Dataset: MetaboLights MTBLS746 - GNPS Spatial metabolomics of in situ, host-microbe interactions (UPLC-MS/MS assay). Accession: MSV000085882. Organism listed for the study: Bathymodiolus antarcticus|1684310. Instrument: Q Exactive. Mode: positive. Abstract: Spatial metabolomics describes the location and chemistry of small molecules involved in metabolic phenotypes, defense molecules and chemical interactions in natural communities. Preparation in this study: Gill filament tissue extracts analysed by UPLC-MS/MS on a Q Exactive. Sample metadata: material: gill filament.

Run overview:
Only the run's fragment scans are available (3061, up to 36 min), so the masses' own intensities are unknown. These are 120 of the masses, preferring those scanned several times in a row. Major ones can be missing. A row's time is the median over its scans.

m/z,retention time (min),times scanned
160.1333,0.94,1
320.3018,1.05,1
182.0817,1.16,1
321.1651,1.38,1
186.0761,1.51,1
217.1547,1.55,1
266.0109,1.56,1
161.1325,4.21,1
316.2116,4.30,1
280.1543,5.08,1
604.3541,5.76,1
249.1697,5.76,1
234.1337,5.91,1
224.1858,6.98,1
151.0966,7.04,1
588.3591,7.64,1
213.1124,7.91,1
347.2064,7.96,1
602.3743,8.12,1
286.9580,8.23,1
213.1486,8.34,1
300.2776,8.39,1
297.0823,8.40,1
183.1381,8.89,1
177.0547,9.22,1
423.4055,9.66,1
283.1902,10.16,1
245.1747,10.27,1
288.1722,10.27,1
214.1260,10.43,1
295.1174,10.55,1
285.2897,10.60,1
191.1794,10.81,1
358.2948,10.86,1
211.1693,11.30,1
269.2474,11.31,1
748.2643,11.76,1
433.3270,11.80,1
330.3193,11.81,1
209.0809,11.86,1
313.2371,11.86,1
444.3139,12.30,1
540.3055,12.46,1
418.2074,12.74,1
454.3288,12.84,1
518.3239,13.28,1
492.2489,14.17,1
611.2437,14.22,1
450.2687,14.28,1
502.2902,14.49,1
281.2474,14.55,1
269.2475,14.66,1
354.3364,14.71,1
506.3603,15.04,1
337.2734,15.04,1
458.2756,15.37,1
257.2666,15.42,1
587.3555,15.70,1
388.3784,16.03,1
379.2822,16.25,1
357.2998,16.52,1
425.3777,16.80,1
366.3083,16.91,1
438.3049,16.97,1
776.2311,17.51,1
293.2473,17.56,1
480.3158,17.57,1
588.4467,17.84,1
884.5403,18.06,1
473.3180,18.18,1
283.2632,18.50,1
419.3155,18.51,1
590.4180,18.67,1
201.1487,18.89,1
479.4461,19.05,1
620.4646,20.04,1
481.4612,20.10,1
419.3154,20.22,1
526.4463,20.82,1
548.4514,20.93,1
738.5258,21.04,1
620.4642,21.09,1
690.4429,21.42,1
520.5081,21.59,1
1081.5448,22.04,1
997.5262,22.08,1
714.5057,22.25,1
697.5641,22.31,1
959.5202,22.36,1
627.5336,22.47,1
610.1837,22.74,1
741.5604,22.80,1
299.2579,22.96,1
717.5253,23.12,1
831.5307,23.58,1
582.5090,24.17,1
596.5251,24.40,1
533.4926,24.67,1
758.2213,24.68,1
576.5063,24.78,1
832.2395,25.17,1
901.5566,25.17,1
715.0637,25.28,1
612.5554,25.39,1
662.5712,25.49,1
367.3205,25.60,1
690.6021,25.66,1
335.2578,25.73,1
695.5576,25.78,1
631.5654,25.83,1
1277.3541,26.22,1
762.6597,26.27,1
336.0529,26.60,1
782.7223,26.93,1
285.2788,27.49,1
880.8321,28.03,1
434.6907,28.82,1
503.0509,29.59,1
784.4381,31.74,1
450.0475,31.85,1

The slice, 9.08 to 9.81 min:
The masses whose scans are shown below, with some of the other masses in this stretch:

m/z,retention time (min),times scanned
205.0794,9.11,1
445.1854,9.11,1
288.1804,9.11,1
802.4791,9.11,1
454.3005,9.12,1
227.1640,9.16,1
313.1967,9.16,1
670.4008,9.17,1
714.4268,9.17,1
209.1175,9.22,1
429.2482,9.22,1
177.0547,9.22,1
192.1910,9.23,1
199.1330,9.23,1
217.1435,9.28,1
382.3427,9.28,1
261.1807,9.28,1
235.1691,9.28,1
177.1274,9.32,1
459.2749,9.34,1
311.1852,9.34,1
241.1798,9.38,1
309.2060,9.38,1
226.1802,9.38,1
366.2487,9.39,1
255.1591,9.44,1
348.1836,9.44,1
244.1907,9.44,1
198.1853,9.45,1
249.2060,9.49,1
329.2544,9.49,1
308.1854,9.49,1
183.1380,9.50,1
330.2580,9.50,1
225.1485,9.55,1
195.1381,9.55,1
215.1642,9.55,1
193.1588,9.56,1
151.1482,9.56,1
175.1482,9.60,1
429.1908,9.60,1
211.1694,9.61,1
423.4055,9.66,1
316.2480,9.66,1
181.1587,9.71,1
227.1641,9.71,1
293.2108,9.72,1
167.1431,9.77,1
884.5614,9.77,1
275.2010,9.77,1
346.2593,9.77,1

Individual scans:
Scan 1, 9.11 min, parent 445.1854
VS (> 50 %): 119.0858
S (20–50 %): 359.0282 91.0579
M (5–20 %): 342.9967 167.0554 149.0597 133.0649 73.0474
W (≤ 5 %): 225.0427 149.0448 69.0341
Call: Best ion formula, uncertain: C24H29O8+.
Peaks: 119.0858: C9H11+ | 133.0649: C9H9O+ | 149.0597: C9H9O2+ | 167.0554: C5H11O6+

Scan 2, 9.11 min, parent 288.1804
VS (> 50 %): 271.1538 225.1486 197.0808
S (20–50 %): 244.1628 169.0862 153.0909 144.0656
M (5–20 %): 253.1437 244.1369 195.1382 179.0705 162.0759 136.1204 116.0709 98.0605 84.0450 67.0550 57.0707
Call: Neutral losses: NH3 to 271.1538. Candidate ion formulas, none certain: C14H26NO5+ 0.89. If C14H26NO5+: assigned ions: 271.1538 C14H23O5+, 253.1437 C14H21O4+, 225.1486 C13H21O3+, 195.1382 C12H19O2+, 169.0862 C9H13O3+, 162.0759 C6H12NO4+, 153.0909 C9H13O2+, 67.0550 C5H7+, 57.0707 C4H9+. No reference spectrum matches.

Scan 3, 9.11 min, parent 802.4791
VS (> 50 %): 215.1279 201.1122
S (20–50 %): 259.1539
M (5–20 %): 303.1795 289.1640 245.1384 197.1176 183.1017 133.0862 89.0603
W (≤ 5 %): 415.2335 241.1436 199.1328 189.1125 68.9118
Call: Ion C37H72NO17+, likely [M+NH4]+ of C37H68O17; structure open.
Possible structures for C37H68O17 [M+NH4]+ (probability): O=C(O)CCCCCCCC(=O)OCCOCCOCCOCCOCCOCCOCCOCCOCCOCCOC(=O)CCCCCCC(=O)O (in silico) (20%) | none of these (80%)
Peaks: 89.0603: C4H9O2+ | 133.0862: C6H13O3+ | 183.1017: C10H15O3+ | 197.1176: C11H17O3+ | 201.1122: C10H17O4+ | 215.1279: C11H19O4+ | 245.1384: C12H21O5+ | 259.1539: C13H23O5+

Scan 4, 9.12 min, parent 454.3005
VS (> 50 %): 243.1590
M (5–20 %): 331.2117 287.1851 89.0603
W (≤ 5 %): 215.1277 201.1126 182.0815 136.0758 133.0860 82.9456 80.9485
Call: Candidate ion formulas, none certain: C21H44NO9+ 0.59. If right, neutral C21H40O9, [M+NH4]+. If C21H44NO9+: peaks explained: 243.1590 C13H23O4+, 89.0603 C4H9O2+. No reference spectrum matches.

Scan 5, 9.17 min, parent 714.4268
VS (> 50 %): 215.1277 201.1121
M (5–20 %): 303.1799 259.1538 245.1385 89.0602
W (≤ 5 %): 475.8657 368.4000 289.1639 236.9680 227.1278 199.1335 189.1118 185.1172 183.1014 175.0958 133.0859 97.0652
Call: Ion C33H64NO15+, likely [M+NH4]+ of C33H60O15; structure open. Likely class: Carboxylic acids and derivatives.
Possible structures for C33H60O15 [M+NH4]+ (probability): O=C(O)CCCCCCCC(=O)OCCOCCOCCOCCOCCOCCOCCOCCOC(=O)CCCCCCC(=O)O (in silico) (17%) | none of these (83%)
Peaks: 89.0602: C4H9O2+ | 183.1014: C10H15O3+ | 201.1121: C10H17O4+ | 215.1277: C11H19O4+ | 245.1385: C12H21O5+ | 259.1538: C13H23O5+

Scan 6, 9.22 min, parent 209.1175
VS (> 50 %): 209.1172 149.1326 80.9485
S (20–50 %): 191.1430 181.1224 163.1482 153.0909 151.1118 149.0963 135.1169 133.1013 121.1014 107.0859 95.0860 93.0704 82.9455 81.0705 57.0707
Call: The ion is C12H17O3+.
Peaks: 57.0707: C4H9+ | 81.0705: C6H9+ | 93.0704: C7H9+ | 95.0860: C7H11+ | 107.0859: C8H11+ | 121.1014: C9H13+ (loss of C3H4O3) | 133.1013: C10H13+ (loss of C2H4O3) | 135.1169: C10H15+ (loss of C2H2O3) | 149.0963: C10H13O+ (loss of C2H4O2) | 151.1118: C10H15O+ (loss of C2H2O2) | 153.0909: C9H13O2+ (loss of C3H4O) | 181.1224: C11H17O2+ (loss of CO) | 209.1172: C12H17O3+ precursor

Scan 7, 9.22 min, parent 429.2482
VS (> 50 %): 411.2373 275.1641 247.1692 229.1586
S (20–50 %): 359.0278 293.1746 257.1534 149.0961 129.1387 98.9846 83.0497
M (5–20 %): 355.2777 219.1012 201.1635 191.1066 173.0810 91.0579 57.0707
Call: Ion C22H37O8+, likely [M+H]+ of C22H36O8; structure open.

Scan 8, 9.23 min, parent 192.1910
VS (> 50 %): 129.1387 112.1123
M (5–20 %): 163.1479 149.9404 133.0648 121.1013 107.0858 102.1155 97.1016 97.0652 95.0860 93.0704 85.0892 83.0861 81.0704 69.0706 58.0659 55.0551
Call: No confident formula. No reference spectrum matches.

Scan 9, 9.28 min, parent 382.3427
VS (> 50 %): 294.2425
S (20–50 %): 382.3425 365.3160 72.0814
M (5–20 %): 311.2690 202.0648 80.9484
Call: Ion C22H44N3O2+, likely [M+H]+ of C22H43N3O2; structure open.

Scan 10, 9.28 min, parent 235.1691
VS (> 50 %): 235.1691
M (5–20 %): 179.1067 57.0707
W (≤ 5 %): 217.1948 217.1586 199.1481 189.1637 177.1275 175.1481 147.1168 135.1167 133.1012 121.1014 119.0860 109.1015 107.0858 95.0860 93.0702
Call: Ion C15H23O2+, likely [M+H]+ of C15H22O2; structure open.
Possible structures for C15H22O2 [M+H]+ (probability): Zizanoic acid, C=C1C2CCC(C(=O)O)C23CCC(C3)C1(C)C (18%) | C=C1C2CCC3(C2)C(C(=O)O)CCC3C1(C)C (10%) | none of these (72%)
Peaks: 57.0707: C4H9+ | 93.0702: C7H9+ | 95.0860: C7H11+ | 107.0858: C8H11+ | 109.1015: C8H13+ | 119.0860: C9H11+ | 121.1014: C9H13+ | 133.1012: C10H13+ | 135.1167: C10H15+ | 147.1168: C11H15+ (loss of C4H8O2) | 175.1481: C13H19+ (loss of C2H4O2) | 177.1275: C12H17O+ (loss of C3H6O) | 179.1067: C11H15O2+ (loss of C4H8) | 189.1637: C14H21+ (loss of CH2O2) | 199.1481: C15H19+ (loss of 2 H2O) | 217.1586: C15H21O+ (loss of H2O) | 235.1691: C15H23O2+ precursor

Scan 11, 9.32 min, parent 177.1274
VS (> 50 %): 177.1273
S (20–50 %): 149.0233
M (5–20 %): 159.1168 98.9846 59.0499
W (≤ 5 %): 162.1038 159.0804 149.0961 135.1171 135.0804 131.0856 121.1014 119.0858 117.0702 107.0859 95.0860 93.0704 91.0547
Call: The ion is C12H17O+.

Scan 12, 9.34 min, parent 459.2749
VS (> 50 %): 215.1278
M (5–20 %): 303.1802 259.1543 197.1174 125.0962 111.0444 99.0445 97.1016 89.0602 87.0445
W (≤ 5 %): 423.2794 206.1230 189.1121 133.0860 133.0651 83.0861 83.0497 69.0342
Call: Small ions: 125.0962 C8H13O+, 111.0444 C6H7O2+, 99.0445 C5H7O2+, 97.1016 C7H13+, 89.0602 C4H9O2+, 87.0445 C4H7O2+. Commonly read as 89.0602 (polyethylene glycol unit), though other structures fit. Candidate ion formulas, none certain: C27H39O6+ 0.45. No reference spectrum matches.

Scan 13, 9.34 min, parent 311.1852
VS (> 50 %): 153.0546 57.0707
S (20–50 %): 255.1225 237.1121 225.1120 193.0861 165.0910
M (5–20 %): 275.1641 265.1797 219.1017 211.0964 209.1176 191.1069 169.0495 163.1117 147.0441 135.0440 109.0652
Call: Ion C17H27O5+, likely [M+H]+ of C17H26O5; structure open.
Peaks: 57.0707: C4H9+ | 109.0652: C7H9O+ | 135.0440: C8H7O2+ | 147.0441: C9H7O2+ | 153.0546: C8H9O3+ | 163.1117: C11H15O+ | 165.0910: C10H13O2+ | 169.0495: C8H9O4+ | 191.1069: C12H15O2+ | 193.0861: C11H13O3+ | 209.1176: C12H17O3+ | 211.0964: C11H15O4+ | 225.1120: C12H17O4+ (loss of C5H10O) | 237.1121: C13H17O4+ (loss of C4H10O) | 255.1225: C13H19O5+ (loss of C4H8) | 265.1797: C16H25O3+ (loss of CH2O2) | 275.1641: C17H23O3+ (loss of 2 H2O)

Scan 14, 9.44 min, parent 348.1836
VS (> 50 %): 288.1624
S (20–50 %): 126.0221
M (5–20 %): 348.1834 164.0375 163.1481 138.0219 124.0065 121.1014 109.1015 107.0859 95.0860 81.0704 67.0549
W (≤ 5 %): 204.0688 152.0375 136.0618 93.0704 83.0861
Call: Neutral losses: C2H4O2 to 288.1624. Small ions: 163.1481 C12H19+, 121.1014 C9H13+, 109.1015 C8H13+, 107.0859 C8H11+, 95.0860 C7H11+, 81.0704 C6H9+, 67.0549 C5H7+. No confident formula. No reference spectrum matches.

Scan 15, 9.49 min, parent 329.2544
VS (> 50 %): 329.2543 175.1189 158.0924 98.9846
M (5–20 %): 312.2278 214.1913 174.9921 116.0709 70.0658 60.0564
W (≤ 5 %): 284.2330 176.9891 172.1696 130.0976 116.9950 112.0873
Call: Neutral losses: NH3 to 312.2278. Small ions: 158.0924 C6H12N3O2+, 116.0709 C5H10NO2+, 70.0658 C4H8N+. No confident formula. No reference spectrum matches.

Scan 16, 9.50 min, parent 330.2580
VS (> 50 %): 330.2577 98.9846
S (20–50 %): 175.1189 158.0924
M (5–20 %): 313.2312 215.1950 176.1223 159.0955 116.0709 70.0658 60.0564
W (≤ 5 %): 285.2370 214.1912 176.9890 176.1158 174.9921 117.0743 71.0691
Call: Small ions: 116.0709 C5H10NO2+, 70.0658 C4H8N+. No confident formula. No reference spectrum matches.

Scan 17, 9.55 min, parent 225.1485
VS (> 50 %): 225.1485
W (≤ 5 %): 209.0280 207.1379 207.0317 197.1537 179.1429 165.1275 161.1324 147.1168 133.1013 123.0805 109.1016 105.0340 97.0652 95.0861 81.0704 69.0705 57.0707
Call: Ion C13H21O3+, likely [M+H]+ of C13H20O3; structure open.
Peaks: 57.0707: C4H9+ | 69.0705: C5H9+ | 81.0704: C6H9+ | 95.0861: C7H11+ | 97.0652: C6H9O+ | 105.0340: C7H5O+ | 109.1016: C8H13+ | 123.0805: C8H11O+ | 133.1013: C10H13+ (loss of C3H8O3) | 147.1168: C11H15+ (loss of C2H6O3) | 161.1324: C12H17+ (loss of CH2O2 + H2O) | 165.1275: C11H17O+ (loss of C2H4O2) | 179.1429: C12H19O+ (loss of CH2O2) | 197.1537: C12H21O2+ (loss of CO) | 207.1379: C13H19O2+ (loss of H2O) | 225.1485: C13H21O3+ precursor

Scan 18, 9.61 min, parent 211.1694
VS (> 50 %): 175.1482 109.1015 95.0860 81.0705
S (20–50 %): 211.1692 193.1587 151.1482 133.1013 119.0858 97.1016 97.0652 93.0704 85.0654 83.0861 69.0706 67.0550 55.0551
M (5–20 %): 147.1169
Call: Likely the lipid FA 13:1;O (C13H24O3, [M+H-H2O]+).
Peaks: 55.0551: C4H7+ | 67.0550: C5H7+ | 69.0706: C5H9+ | 81.0705: C6H9+ | 83.0861: C6H11+ | 85.0654: C5H9O+ | 93.0704: C7H9+ | 95.0860: C7H11+ | 97.0652: C6H9O+ | 97.1016: C7H13+ | 109.1015: C8H13+ | 133.1013: C10H13+ | 147.1169: C11H15+ | 151.1482: C11H19+ (loss of C2H4O2) | 175.1482: C13H19+ (loss of 2 H2O) | 193.1587: C13H21O+ (loss of H2O) | 211.1692: C13H23O2+ precursor

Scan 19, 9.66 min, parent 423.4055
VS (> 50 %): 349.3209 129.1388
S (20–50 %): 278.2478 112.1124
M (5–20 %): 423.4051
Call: Small ions: 129.1388 C7H17N2+, 112.1124 C7H14N+. No confident formula. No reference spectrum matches.

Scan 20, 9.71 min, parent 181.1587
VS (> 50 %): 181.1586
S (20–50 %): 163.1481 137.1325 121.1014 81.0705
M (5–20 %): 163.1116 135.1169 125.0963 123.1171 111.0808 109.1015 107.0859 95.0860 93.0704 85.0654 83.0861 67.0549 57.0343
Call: The ion is C12H21O+.
Peaks: 57.0343: C3H5O+ | 67.0549: C5H7+ | 81.0705: C6H9+ | 83.0861: C6H11+ (loss of C6H10O) | 85.0654: C5H9O+ (loss of C7H12) | 93.0704: C7H9+ (loss of C5H12O) | 95.0860: C7H11+ (loss of C5H10O) | 107.0859: C8H11+ (loss of C4H10O) | 109.1015: C8H13+ (loss of C4H8O) | 111.0808: C7H11O+ (loss of C5H10) | 121.1014: C9H13+ (loss of C3H8O) | 123.1171: C9H15+ (loss of C3H6O) | 125.0963: C8H13O+ (loss of C4H8) | 135.1169: C10H15+ (loss of C2H6O) | 137.1325: C10H17+ (loss of C2H4O) | 163.1481: C12H19+ (loss of H2O) | 181.1586: C12H21O+ precursor

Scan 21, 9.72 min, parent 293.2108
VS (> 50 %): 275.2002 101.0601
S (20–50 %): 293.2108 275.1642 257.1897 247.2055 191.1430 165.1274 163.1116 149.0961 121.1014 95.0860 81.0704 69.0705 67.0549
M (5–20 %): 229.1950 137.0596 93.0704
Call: The ion is C18H29O3+.
Peaks: 67.0549: C5H7+ | 69.0705: C5H9+ | 81.0704: C6H9+ | 93.0704: C7H9+ | 95.0860: C7H11+ | 101.0601: C5H9O2+ | 121.1014: C9H13+ | 137.0596: C8H9O2+ | 149.0961: C10H13O+ | 163.1116: C11H15O+ | 165.1274: C11H17O+ | 191.1430: C13H19O+ | 229.1950: C17H25+ (loss of CH2O2 + H2O) | 247.2055: C17H27O+ (loss of CH2O2) | 293.2108: C18H29O3+ precursor

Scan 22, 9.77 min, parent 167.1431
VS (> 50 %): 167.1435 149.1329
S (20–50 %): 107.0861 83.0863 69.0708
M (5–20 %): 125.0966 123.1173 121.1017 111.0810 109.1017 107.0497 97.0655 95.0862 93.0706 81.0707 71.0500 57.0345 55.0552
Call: The ion is C11H19O+. May be an in-source fragment.
Peaks: 55.0552: C4H7+ | 57.0345: C3H5O+ | 69.0708: C5H9+ (loss of C6H10O) | 71.0500: C4H7O+ (loss of C7H12) | 81.0707: C6H9+ (loss of C5H10O) | 83.0863: C6H11+ (loss of C5H8O) | 93.0706: C7H9+ (loss of C4H10O) | 95.0862: C7H11+ (loss of C4H8O) | 97.0655: C6H9O+ (loss of C5H10) | 107.0861: C8H11+ (loss of C3H8O) | 109.1017: C8H13+ (loss of C3H6O) | 111.0810: C7H11O+ (loss of C4H8) | 121.1017: C9H13+ (loss of C2H6O) | 123.1173: C9H15+ (loss of C2H4O) | 125.0966: C8H13O+ (loss of C3H6) | 149.1329: C11H17+ (loss of H2O) | 167.1435: C11H19O+ precursor

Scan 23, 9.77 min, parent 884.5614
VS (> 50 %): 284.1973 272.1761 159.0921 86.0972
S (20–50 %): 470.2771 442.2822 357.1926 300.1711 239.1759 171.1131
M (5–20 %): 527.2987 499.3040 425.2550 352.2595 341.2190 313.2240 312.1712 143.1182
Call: Ion C45H74N9O9+, likely [M+H]+ of C45H73N9O9; structure open.
Peaks: 86.0972: C5H12N+ | 143.1182: C7H15N2O+ | 159.0921: C10H11N2+ | 171.1131: C8H15N2O2+ | 239.1759: C13H23N2O2+ | 272.1761: C16H22N3O+ | 284.1973: C14H26N3O3+ | 300.1711: C17H22N3O2+ | 312.1712: C18H22N3O2+ | 313.2240: C15H29N4O3+

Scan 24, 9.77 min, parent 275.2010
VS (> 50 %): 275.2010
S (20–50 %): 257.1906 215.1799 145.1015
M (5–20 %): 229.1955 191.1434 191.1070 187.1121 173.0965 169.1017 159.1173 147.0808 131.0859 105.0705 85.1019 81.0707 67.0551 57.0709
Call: The ion is C18H27O2+.
Peaks: 57.0709: C4H9+ | 67.0551: C5H7+ | 81.0707: C6H9+ | 85.1019: C6H13+ | 105.0705: C8H9+ | 131.0859: C10H11+ | 145.1015: C11H13+ | 147.0808: C10H11O+ | 159.1173: C12H15+ | 173.0965: C12H13O+ | 187.1121: C13H15O+ (loss of C5H12O) | 191.1070: C12H15O2+ (loss of C6H12) | 191.1434: C13H19O+ (loss of C5H8O) | 215.1799: C16H23+ (loss of C2H4O2) | 229.1955: C17H25+ (loss of CH2O2) | 257.1906: C18H25O+ (loss of H2O) | 275.2010: C18H27O2+ precursor

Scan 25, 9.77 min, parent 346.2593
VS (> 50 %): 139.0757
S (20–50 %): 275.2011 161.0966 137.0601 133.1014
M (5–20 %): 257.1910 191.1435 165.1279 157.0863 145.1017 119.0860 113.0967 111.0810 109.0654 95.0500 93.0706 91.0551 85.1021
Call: Best ion formula, uncertain: C18H36NO5+.
Peaks: 85.1021: C6H13+ | 91.0551: C7H7+ | 93.0706: C7H9+ | 95.0500: C6H7O+ | 109.0654: C7H9O+ | 111.0810: C7H11O+ | 113.0967: C7H13O+ | 119.0860: C9H11+ | 133.1014: C10H13+ | 137.0601: C8H9O2+ | 139.0757: C8H11O2+ | 145.1017: C11H13+ | 157.0863: C8H13O3+ | 161.0966: C11H13O+ | 165.1279: C11H17O+ | 257.1910: C18H25O+ | 275.2011: C18H27O2+

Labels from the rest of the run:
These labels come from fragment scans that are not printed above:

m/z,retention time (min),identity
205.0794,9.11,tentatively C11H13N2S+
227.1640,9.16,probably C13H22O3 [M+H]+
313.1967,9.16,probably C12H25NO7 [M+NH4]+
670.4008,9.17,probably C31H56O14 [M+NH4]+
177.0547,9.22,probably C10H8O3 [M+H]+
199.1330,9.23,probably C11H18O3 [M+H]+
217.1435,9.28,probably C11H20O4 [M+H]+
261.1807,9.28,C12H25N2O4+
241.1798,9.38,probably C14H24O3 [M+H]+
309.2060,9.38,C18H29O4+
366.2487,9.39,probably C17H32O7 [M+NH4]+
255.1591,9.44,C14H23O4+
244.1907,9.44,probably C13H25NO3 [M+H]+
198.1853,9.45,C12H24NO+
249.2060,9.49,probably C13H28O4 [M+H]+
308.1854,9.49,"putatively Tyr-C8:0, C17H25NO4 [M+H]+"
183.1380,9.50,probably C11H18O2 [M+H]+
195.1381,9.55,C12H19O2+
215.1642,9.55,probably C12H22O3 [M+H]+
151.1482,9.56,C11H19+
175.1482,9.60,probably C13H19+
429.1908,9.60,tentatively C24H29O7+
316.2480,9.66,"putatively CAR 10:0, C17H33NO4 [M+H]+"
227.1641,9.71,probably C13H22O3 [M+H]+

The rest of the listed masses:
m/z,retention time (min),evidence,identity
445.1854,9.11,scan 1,tentatively C24H29O8+
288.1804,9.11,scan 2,not assigned
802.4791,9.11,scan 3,probably C37H68O17 [M+NH4]+
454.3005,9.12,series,"likely a PEG-type polymer or detergent, in a series 44.026 Da apart in neutral mass"
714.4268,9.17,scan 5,probably C33H60O15 [M+NH4]+
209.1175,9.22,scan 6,C12H17O3+
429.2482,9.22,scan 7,probably C22H36O8 [M+H]+
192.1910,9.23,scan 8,not assigned
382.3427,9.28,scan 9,probably C22H43N3O2 [M+H]+
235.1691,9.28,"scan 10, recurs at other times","probably C15H22O2 [M+H]+ (perhaps background, or a peak's tail)"
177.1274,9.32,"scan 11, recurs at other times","probably C12H17O+ (perhaps background, or a peak's tail)"
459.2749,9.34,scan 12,not assigned
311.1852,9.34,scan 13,probably C17H26O5 [M+H]+
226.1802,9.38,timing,probably [M+H-H2O]+ of the molecule that gives 244.1907 (C13H25NO3)
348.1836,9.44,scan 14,not assigned
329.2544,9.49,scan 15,not assigned
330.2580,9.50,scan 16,not assigned
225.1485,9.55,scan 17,probably C13H20O3 [M+H]+
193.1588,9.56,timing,probably [M+H-2H2O]+ of the molecule that gives 211.1694 (likely FA 13:1;O)
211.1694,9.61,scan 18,"likely FA 13:1;O, C13H24O3 [M+H-H2O]+"
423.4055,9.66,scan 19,not assigned
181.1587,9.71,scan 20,C12H21O+
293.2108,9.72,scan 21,C18H29O3+
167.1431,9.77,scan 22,C11H19O+
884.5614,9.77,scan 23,probably C45H73N9O9 [M+H]+
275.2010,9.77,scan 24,C18H27O2+
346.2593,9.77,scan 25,tentatively C18H36NO5+

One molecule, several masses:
- At 9.44 min, 2 masses probably come from one molecule, C13H25NO3: 244.1907 [M+H]+ and 226.1802 [M+H-H2O]+.
- At 9.61 min, 2 masses probably come from one molecule, likely FA 13:1;O (C13H24O3): 211.1694 [M+H-H2O]+ and 193.1588 [M+H-2H2O]+.